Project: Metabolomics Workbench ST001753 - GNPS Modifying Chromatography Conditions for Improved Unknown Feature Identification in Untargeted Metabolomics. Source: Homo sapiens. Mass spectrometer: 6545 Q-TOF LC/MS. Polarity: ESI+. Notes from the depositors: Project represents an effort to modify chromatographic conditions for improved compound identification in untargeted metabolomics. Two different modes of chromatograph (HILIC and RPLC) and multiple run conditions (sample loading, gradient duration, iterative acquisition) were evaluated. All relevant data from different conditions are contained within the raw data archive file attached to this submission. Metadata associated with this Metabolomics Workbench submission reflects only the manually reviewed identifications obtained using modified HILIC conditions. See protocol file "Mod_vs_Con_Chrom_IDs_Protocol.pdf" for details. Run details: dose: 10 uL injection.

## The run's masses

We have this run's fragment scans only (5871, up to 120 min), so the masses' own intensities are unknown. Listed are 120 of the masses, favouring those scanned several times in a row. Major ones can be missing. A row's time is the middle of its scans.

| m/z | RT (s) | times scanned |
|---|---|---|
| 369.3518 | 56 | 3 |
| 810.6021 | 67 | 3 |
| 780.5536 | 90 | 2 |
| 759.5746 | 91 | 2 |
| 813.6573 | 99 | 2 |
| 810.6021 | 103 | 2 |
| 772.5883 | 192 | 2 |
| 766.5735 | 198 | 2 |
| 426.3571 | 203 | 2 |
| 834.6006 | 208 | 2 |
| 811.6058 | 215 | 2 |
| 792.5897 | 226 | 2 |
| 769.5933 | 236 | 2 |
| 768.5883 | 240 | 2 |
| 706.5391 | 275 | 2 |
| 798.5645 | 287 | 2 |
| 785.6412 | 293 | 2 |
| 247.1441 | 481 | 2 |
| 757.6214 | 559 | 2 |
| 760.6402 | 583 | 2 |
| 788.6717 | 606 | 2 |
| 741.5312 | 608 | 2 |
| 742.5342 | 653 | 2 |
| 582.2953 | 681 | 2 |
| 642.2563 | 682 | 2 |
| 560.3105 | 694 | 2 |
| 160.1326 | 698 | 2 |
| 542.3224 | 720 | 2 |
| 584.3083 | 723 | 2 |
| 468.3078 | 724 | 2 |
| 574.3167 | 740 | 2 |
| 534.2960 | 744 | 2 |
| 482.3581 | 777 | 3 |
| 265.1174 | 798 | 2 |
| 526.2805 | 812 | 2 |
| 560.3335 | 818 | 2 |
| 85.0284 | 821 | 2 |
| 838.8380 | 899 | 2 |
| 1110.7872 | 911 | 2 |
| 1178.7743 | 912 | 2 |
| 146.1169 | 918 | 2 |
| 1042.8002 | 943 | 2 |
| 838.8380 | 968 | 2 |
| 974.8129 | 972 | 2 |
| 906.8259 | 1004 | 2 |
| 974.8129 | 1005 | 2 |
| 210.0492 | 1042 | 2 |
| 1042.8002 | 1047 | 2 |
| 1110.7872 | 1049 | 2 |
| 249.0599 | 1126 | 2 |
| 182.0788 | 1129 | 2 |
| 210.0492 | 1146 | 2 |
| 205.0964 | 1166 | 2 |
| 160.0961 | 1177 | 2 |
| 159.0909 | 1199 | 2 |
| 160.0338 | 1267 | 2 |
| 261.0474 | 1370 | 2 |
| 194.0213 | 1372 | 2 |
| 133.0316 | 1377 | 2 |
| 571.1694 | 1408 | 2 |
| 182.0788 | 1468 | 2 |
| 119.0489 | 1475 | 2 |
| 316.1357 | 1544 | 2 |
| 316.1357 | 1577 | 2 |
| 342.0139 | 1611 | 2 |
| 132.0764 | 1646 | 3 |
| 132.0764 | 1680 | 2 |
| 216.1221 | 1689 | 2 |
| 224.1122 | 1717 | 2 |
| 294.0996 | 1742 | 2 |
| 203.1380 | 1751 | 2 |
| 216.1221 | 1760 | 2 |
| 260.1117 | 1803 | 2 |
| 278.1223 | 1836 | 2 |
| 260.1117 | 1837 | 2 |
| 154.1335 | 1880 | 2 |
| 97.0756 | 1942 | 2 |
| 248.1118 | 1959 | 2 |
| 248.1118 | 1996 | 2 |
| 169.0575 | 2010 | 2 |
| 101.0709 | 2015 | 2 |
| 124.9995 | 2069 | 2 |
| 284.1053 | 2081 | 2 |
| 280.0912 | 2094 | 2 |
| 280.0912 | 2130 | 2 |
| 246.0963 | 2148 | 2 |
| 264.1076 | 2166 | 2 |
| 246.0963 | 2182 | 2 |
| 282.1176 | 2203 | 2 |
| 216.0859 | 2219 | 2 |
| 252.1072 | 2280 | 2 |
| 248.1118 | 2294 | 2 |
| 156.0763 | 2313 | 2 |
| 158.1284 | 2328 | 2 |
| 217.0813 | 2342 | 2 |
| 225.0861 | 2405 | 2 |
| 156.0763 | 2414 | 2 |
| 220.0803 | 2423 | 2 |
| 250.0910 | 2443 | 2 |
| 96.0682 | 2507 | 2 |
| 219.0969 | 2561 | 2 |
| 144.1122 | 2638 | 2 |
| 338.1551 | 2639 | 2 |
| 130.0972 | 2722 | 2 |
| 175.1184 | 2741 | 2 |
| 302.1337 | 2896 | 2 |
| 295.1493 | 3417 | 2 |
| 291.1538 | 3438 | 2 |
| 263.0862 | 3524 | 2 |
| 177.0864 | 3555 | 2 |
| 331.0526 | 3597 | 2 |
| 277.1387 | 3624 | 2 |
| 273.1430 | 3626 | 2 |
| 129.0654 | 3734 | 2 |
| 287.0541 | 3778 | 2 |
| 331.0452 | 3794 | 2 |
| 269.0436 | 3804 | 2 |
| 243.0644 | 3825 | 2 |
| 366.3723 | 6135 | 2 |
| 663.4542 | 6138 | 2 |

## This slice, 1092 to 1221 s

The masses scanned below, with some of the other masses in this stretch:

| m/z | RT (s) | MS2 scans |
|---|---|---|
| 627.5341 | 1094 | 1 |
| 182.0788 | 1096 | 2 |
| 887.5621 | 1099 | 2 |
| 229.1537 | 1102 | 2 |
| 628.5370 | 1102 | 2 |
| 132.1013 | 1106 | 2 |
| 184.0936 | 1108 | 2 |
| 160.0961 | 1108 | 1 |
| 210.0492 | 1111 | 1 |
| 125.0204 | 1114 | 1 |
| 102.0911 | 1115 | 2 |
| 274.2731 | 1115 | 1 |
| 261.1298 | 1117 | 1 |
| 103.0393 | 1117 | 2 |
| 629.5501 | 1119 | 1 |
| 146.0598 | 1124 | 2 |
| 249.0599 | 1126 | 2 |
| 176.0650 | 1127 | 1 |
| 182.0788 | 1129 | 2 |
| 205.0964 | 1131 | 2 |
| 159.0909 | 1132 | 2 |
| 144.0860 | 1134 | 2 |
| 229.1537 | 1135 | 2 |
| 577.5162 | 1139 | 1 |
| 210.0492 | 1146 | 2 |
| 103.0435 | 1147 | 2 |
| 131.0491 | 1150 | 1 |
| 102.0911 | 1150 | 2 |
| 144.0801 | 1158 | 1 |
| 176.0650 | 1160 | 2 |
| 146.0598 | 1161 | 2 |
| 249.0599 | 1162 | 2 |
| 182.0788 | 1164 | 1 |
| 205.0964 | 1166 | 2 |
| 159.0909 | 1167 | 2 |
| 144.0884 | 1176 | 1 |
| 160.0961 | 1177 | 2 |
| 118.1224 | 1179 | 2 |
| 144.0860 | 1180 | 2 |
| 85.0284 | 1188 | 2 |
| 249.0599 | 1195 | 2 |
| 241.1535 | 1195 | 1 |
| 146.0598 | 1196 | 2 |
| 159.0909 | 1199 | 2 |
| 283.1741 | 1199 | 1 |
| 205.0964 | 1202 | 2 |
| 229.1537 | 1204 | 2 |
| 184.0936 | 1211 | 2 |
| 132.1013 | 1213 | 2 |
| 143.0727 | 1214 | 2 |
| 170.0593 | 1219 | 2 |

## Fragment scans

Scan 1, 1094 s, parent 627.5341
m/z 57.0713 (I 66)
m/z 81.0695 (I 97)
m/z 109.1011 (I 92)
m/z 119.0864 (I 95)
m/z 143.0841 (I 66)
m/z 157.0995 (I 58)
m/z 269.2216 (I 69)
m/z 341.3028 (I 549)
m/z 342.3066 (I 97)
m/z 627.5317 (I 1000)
Ion formula probably C41H71O4+. This scan alone may not settle the call.

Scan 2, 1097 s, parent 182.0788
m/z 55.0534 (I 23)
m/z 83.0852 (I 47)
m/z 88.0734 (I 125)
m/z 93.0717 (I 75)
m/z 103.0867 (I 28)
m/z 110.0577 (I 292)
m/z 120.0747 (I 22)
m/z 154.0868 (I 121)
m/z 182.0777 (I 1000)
C7H13NNaO3+; most likely C7H13NO3 as [M+Na]+. No structure assigned. Class: Carboxylic acids and derivatives. This scan alone may not settle the call.

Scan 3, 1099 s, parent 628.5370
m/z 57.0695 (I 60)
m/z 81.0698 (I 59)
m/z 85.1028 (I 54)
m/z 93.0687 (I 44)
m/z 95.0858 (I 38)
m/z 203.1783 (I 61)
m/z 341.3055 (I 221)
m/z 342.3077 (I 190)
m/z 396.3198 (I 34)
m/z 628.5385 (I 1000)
Ion formula probably C41H71O4+. What was isolated is the M+1 isotope of that ion.

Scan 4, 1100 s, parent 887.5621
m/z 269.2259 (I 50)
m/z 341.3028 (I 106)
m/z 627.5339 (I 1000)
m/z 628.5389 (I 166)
Fragment formulas: 627.5339 C41H71O4+, 341.3028 C21H41O3+, 269.2259 C20H29+. C47H84O13P+; most likely C47H83O13P as [M+H]+. No structure assigned. Class: Glycerophospholipids.

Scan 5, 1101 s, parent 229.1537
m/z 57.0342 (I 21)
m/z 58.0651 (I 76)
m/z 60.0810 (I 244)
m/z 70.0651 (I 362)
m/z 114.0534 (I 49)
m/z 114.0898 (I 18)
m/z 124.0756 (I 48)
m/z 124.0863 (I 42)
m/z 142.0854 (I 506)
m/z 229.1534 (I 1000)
Assigned product ions: 142.0854 C7H12NO2+, 70.0651 C4H8N+, 60.0810 C3H10N+. Tentatively Tmap, CC(C(=O)N1CCCC1C(=O)[O-])[N+](C)(C)C (C11H21N2O3, [M]+).
Structure candidates for C11H20N2O3 [M]+, most likely first: Tmap, CC(C(=O)N1CCCC1C(=O)[O-])[N+](C)(C)C 70%; other 30%

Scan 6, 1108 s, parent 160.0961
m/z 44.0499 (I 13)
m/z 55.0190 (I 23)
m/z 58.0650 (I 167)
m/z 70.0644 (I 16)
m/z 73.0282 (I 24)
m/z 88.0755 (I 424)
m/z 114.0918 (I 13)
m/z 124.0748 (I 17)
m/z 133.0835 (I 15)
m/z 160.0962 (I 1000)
Likely Betonicine, C[N+]1(C)CC(O)CC1C(=O)[O-] (C7H13NO3, [M+H]+).
Structure candidates, most likely first: Betonicine, C[N+]1(C)CC(O)CC1C(=O)[O-] as [M+H]+ 84%; 4-methyl-1,4-oxazepane-6-carboxylic acid, CN1CCOCC(C(=O)O)C1 as [M+H]+ 5%; 4-hydroxy-1,1-dimethyl-3-pyrrolidin-1-iumcarboxylic acid, C[N+]1(C)CC(O)C(C(=O)O)C1 as [M]+ 4%; other 7%

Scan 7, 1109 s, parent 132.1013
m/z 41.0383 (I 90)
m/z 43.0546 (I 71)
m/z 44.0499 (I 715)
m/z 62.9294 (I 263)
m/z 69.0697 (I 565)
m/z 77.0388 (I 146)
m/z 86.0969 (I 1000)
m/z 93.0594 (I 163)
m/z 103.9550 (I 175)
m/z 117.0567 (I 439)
Fragments: 86.0969 C5H12N+, 69.0697 C5H9+, 44.0499 C2H6N+. Likely Leucine, CC(C)CC(N)C(=O)O or a close isomer (C6H13NO2, [M+H]+). Class: Carboxylic acids and derivatives.

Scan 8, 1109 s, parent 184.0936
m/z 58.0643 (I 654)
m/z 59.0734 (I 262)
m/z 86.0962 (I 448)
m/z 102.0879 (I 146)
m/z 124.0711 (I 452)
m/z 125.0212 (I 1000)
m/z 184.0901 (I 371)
Fragments: 125.0212 C4H6NaO3+, 86.0962 C5H12N+, 58.0643 C3H8N+. Likely Carnitine, C[N+](C)(C)CC(O)CC(=O)O or a close isomer (C7H15NO3, [M+Na]+).
Structure candidates for C7H16NO3 [M+Na]+, most likely first: Carnitine, C[N+](C)(C)CC(O)CC(=O)O 34%; other 66%

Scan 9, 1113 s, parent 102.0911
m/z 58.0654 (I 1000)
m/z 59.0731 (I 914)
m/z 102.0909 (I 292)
Likely Glycine betaine aldehyde, C[N+](C)(C)CC=O or a close isomer (C5H12NO, [M]+).
Structure candidates for C5H12NO [M]+, most likely first: Glycine betaine aldehyde, C[N+](C)(C)CC=O 46%; other 54%

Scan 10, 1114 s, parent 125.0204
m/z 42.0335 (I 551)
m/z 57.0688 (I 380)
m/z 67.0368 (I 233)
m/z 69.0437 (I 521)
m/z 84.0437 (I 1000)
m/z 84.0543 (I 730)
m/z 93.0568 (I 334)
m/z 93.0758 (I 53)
Ion formula probably C4H6NaO3+. This scan alone may not settle the call. Some main peaks are unassigned, so the spectrum may be mixed.

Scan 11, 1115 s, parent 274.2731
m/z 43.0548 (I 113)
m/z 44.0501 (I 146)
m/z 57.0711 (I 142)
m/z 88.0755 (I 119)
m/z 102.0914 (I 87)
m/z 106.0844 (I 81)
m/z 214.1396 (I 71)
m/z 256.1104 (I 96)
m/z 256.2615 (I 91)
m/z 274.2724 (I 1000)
Assigned ions: 256.2615 C16H34NO+, 102.0914 C5H12NO+, 88.0755 C4H10NO+, 44.0501 C2H6N+, 43.0548 C3H7+. Tentatively Lauryldiethanolamine, CCCCCCCCCCCCN(CCO)CCO or a related isomer (C16H35NO2, [M+H]+).

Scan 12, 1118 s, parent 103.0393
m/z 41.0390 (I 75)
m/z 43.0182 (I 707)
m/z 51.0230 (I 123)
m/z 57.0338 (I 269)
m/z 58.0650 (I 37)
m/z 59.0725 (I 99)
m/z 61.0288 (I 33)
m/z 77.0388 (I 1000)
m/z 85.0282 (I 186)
Fragment formulas: 85.0282 C4H5O2+, 57.0338 C3H5O+, 43.0182 C2H3O+. Ion formula C4H7O3+; adduct and structure open. May be an in-source fragment.

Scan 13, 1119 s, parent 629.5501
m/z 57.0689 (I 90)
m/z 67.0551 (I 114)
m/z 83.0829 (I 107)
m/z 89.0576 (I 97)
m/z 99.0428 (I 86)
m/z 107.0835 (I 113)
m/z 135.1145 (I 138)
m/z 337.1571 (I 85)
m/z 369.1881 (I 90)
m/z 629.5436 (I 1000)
Low-mass fragments fit 67.0551 C5H7+, 57.0689 C4H9+.

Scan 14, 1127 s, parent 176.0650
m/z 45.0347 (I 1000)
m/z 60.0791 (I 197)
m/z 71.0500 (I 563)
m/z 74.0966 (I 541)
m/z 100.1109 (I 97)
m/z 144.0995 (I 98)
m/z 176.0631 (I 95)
No annotation.

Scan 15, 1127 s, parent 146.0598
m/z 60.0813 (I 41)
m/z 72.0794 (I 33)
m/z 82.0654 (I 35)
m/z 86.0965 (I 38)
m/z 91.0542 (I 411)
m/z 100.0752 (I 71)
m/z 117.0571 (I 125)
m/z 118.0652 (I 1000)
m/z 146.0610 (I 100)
Assigned product ions: 118.0652 C8H8N+, 91.0542 C7H7+. Ion formula C9H8NO+; adduct and structure open. May be an in-source fragment.

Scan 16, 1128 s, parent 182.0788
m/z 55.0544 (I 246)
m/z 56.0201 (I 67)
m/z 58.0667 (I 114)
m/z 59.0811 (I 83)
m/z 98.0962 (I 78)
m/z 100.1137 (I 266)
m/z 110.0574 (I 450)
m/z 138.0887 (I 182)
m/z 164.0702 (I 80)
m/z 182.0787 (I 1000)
Fragments: 138.0887 C6H13NNaO+, 110.0574 C4H9NNaO+, 55.0544 C4H7+. Ion formula probably C7H13NNaO3+.
Structure candidates for C7H13NO3 [M+Na]+, most likely first: methyl 2-acetamidobutanoate, CCC(NC(C)=O)C(=O)OC 14%; other 86%

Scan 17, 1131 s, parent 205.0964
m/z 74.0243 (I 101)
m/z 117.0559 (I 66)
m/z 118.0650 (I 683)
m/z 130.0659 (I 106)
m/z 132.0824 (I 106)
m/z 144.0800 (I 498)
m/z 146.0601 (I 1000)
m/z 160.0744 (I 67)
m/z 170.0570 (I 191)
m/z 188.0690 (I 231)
Assigned product ions: 146.0601 C9H8NO+, 144.0800 C10H10N+, 130.0659 C9H8N+, 118.0650 C8H8N+. Neutral formula C11H12N2O2 ([M+H]+); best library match Tryptophan, SMILES NC(Cc1c[nH]c2ccccc12)C(=O)O. Belongs to Indoles and derivatives.

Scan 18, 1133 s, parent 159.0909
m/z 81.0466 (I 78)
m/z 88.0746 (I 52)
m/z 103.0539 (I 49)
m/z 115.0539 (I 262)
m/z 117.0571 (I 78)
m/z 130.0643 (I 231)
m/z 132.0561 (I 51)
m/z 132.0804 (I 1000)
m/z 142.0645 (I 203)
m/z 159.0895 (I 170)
Fragments: 142.0645 C10H8N+, 132.0804 C9H10N+, 130.0643 C9H8N+, 115.0539 C9H7+, 103.0539 C8H7+. C10H11N2+; most likely C10H10N2 as [M+H]+. No structure assigned.
Structure candidates for C10H10N2 [M+H]+, most likely first: 1,2,3,4-tetrahydropyrrolo[2,3-b]indole, c1ccc2c3c([nH]c2c1)NCC3 15%; other 85%

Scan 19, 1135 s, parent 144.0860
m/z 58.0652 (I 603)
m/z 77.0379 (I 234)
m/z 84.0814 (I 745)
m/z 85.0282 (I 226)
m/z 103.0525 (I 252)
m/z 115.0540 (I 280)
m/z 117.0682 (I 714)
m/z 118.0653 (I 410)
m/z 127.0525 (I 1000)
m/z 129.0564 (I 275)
Low-mass fragments fit 84.0814 C5H10N+, 58.0652 C3H8N+.

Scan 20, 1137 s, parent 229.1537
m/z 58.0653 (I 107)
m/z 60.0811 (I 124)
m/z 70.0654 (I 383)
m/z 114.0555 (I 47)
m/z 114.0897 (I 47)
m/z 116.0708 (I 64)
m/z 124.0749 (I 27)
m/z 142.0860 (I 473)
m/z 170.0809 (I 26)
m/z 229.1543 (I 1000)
Fragment formulas: 142.0860 C7H12NO2+, 116.0708 C5H10NO2+, 114.0555 C5H8NO2+, 70.0654 C4H8N+, 60.0811 C3H10N+, 58.0653 C3H8N+. Tentatively Tmap, CC(C(=O)N1CCCC1C(=O)[O-])[N+](C)(C)C (C11H21N2O3, [M]+).
Structure candidates for C11H20N2O3 [M]+, most likely first: Tmap, CC(C(=O)N1CCCC1C(=O)[O-])[N+](C)(C)C 70%; other 30%

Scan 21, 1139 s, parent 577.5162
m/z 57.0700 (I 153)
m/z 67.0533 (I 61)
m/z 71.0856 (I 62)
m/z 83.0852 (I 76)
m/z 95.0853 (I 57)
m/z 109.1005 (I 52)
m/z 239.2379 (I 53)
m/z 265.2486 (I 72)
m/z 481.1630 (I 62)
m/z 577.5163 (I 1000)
Assigned product ions: 83.0852 C6H11+, 71.0856 C5H11+, 57.0700 C4H9+. Ion formula C37H69O4+; adduct and structure open. Class: Glycerolipids.

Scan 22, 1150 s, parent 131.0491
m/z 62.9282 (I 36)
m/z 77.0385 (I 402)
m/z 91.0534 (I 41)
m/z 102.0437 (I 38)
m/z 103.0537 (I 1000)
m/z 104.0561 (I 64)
Ion formula C9H7O+; adduct and structure open.

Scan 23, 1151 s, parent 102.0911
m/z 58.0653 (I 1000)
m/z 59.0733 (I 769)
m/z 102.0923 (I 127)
Ion formula C5H12NO+; adduct and structure open. Class: Organonitrogen compounds. May be an in-source fragment.

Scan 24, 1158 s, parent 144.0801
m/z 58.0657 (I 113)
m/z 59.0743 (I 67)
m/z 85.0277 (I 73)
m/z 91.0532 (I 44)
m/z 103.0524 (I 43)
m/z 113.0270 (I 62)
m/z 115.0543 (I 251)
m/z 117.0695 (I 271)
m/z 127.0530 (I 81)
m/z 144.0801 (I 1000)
Fragments: 127.0530 C10H7+, 117.0695 C9H9+, 115.0543 C9H7+. Ion formula C10H10N+; adduct and structure open.

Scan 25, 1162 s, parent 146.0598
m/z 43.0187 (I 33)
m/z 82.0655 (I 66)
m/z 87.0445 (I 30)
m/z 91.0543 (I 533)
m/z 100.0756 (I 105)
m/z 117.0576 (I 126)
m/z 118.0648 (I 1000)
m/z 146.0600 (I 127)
Ion formula C9H8NO+; adduct and structure open.

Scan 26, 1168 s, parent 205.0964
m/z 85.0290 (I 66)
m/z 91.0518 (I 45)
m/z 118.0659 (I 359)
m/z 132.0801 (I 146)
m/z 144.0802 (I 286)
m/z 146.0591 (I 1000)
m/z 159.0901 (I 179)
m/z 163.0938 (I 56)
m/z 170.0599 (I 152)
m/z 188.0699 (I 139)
Fragment formulas: 146.0591 C9H8NO+, 144.0802 C10H10N+, 118.0659 C8H8N+. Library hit: Tryptophan; C11H12N2O2; [M+H]+; NC(Cc1c[nH]c2ccccc12)C(=O)O. Compound class: Indoles and derivatives.

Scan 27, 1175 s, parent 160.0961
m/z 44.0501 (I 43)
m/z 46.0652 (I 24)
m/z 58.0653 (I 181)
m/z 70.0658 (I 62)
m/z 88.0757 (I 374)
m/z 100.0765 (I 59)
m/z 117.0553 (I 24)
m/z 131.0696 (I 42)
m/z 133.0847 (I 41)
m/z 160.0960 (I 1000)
Fragments: 88.0757 C4H10NO+, 70.0658 C4H8N+, 58.0653 C3H8N+. Likely Betonicine, C[N+]1(C)CC(O)CC1C(=O)[O-] (C7H13NO3, [M+H]+).
Structure candidates, most likely first: Betonicine, C[N+]1(C)CC(O)CC1C(=O)[O-] as [M+H]+ 82%; 4-methyl-1,4-oxazepane-6-carboxylic acid, CN1CCOCC(C(=O)O)C1 as [M+H]+ 5%; 4-hydroxy-1,1-dimethyl-3-pyrrolidin-1-iumcarboxylic acid, C[N+]1(C)CC(O)C(C(=O)O)C1 as [M]+ 4%; other 9%

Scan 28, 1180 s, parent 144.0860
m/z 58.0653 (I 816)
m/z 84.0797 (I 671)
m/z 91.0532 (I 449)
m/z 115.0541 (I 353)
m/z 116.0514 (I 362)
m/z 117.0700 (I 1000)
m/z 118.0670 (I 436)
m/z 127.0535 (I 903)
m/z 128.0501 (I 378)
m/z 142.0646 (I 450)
Low-mass fragments fit 58.0653 C3H8N+.

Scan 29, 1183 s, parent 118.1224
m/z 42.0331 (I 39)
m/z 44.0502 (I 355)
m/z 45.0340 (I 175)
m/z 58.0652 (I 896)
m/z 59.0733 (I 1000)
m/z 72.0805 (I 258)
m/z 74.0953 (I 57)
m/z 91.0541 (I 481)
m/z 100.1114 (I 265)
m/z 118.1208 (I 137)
Peaks explained: 58.0652 C3H8N+, 44.0502 C2H6N+. Likely N,N-Diethylethanolamine, CCN(CC)CCO (C6H15NO, [M+H]+). Class: Organonitrogen compounds.
Structure candidates for C6H15NO [M+H]+, most likely first: N,N-Diethylethanolamine, CCN(CC)CCO 79%; other 21%

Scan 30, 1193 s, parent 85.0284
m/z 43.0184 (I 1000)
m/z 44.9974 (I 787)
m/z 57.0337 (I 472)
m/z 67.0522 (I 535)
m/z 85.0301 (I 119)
Fragment formulas: 57.0337 C3H5O+, 44.9974 CHO2+, 43.0184 C2H3O+. Ion formula probably C4H5O2+.

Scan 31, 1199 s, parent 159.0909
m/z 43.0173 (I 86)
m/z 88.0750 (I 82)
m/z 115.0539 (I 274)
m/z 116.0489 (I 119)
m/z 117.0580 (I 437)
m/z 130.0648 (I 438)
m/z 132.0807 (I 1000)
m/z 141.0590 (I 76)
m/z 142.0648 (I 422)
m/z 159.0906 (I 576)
Fragment formulas: 142.0648 C10H8N+, 132.0807 C9H10N+, 130.0648 C9H8N+, 115.0539 C9H7+. C10H11N2+; most likely C10H10N2 as [M+H]+. No structure assigned.
Structure candidates for C10H10N2 [M+H]+, most likely first: 1,2,3,4-tetrahydropyrrolo[2,3-b]indole, c1ccc2c3c([nH]c2c1)NCC3 14%; other 86%

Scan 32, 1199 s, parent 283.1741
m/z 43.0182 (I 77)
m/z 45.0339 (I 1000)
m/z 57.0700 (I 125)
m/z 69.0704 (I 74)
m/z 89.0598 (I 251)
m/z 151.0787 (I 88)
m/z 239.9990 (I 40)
Fragments: 89.0598 C4H9O2+, 69.0704 C5H9+, 57.0700 C4H9+, 45.0339 C2H5O+, 43.0182 C2H3O+. C12H27O7+; most likely C12H26O7 as [M+H]+. No structure assigned. Class: Organooxygen compounds.

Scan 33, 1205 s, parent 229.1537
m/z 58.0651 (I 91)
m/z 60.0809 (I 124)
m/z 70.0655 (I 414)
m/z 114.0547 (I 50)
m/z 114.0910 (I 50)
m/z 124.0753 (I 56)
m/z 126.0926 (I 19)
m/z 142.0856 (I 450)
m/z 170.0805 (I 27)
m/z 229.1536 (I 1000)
Peaks explained: 142.0856 C7H12NO2+, 70.0655 C4H8N+. Tentatively Tmap, CC(C(=O)N1CCCC1C(=O)[O-])[N+](C)(C)C (C11H21N2O3, [M]+). Class: Carboxylic acids and derivatives.
Structure candidates for C11H20N2O3 [M]+, most likely first: Tmap, CC(C(=O)N1CCCC1C(=O)[O-])[N+](C)(C)C 70%; other 30%

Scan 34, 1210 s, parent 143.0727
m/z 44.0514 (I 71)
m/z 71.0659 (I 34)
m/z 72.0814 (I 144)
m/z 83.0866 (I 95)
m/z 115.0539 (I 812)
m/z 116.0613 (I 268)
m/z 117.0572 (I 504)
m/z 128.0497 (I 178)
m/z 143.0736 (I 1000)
Losses from the precursor: HCN to 116.0613. Low-mass fragments fit 128.0497 C9H6N+, 115.0539 C9H7+.

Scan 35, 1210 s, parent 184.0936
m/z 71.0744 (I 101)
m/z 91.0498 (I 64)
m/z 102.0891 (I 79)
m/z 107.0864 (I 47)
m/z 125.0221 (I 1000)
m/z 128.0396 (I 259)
Ion formula C7H15NNaO3+; adduct and structure open. This ion alone may not settle the call.

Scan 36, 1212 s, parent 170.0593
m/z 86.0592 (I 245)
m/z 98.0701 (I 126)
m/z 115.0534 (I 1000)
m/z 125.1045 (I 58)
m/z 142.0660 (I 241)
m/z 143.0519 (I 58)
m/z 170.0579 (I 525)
Formula candidates: C11H8NO+, score 0.89. Assuming C11H8NO+: fragment formulas: 142.0660 C10H8N+, 115.0534 C9H7+.

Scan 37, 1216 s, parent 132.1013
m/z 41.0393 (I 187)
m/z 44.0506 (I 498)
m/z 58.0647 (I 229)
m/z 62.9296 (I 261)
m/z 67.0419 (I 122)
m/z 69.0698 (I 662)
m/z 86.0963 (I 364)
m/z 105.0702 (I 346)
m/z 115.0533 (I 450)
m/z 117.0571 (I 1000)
Fragments: 86.0963 C5H12N+, 69.0698 C5H9+, 58.0647 C3H8N+. Likely Leucine, CC(C)CC(N)C(=O)O or a close isomer (C6H13NO2, [M+H]+).

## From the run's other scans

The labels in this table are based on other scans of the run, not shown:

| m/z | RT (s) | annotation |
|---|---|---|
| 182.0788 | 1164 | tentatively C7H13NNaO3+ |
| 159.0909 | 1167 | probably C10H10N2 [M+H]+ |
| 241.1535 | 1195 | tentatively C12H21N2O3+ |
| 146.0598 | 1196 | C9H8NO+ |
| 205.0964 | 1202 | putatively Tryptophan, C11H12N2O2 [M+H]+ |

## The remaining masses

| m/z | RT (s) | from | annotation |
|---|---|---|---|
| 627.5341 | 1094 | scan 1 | tentatively C41H71O4+ |
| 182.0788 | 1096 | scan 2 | probably C7H13NO3 [M+Na]+ |
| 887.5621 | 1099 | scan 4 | probably C47H83O13P [M+H]+ |
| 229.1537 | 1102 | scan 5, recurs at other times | tentatively Tmap, C11H21N2O3 [M]+ (perhaps background, or a peak's tail) |
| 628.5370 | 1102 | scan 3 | perhaps an isotope peak of C41H71O4+ |
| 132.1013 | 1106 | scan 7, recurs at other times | likely Leucine or an isomer, C6H13NO2 [M+H]+ (perhaps background, or a peak's tail) |
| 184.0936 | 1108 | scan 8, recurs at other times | likely Carnitine or an isomer, C7H15NO3 [M+Na]+ (perhaps background, or a peak's tail) |
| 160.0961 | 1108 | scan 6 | likely Betonicine, C7H13NO3 [M+H]+ |
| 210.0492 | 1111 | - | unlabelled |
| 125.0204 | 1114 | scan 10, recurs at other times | tentatively C4H6NaO3+ (the spectrum may be mixed) (perhaps background, or a peak's tail) |
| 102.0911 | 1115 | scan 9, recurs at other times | likely Glycine betaine aldehyde or an isomer, C5H12NO [M]+ (perhaps background, or a peak's tail) |
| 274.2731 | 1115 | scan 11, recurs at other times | tentatively Lauryldiethanolamine or an isomer, C16H35NO2 [M+H]+, usually a lab contaminant (perhaps background, or a peak's tail) |
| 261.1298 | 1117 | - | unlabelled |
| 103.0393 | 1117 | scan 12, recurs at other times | C4H7O3+ (perhaps background, or a peak's tail) |
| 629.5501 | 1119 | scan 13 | unlabelled |
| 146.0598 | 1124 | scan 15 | C9H8NO+ |
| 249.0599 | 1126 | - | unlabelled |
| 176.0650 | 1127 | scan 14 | unlabelled |
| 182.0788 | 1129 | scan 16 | tentatively C7H13NNaO3+ |
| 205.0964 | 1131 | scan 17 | putatively Tryptophan, C11H12N2O2 [M+H]+ |
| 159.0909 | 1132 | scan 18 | probably C10H10N2 [M+H]+ |
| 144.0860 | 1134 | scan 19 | unlabelled |
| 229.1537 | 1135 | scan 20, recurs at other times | tentatively Tmap, C11H21N2O3 [M]+ (perhaps background, or a peak's tail) |
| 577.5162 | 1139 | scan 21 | C37H69O4+ |
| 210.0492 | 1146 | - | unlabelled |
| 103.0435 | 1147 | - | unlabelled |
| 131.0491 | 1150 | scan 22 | C9H7O+ |
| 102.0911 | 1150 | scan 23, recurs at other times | C5H12NO+ (perhaps background, or a peak's tail) |
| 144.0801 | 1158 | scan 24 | C10H10N+ |
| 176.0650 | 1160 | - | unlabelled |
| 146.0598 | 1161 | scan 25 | C9H8NO+ |
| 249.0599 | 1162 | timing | probably [M+2Na-H]+ of the molecule that gives 205.0964 (putatively Tryptophan) |
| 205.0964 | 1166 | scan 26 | putatively Tryptophan, C11H12N2O2 [M+H]+ |
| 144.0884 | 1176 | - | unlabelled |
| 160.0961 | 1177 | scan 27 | likely Betonicine, C7H13NO3 [M+H]+ |
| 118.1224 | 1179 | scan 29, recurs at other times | likely N,N-Diethylethanolamine, C6H15NO [M+H]+, usually a lab contaminant (perhaps background, or a peak's tail) |
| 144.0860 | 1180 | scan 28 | unlabelled |
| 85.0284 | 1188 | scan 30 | tentatively C4H5O2+ |
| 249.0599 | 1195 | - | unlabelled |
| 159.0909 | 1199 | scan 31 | probably C10H10N2 [M+H]+ |
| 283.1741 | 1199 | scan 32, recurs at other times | probably C12H26O7 [M+H]+ (perhaps background, or a peak's tail) |
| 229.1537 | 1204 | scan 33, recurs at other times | tentatively Tmap, C11H21N2O3 [M]+ (perhaps background, or a peak's tail) |
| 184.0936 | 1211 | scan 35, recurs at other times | probably C7H15NNaO3+ (perhaps background, or a peak's tail) |
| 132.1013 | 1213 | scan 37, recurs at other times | likely Leucine or an isomer, C6H13NO2 [M+H]+ (perhaps background, or a peak's tail) |
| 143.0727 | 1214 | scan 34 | unlabelled |
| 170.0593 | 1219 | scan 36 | unlabelled |

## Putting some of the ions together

- At 1166 s, 2 masses probably come from one molecule, putatively Tryptophan (C11H12N2O2): 205.0964 [M+H]+ and 249.0599 [M+2Na-H]+.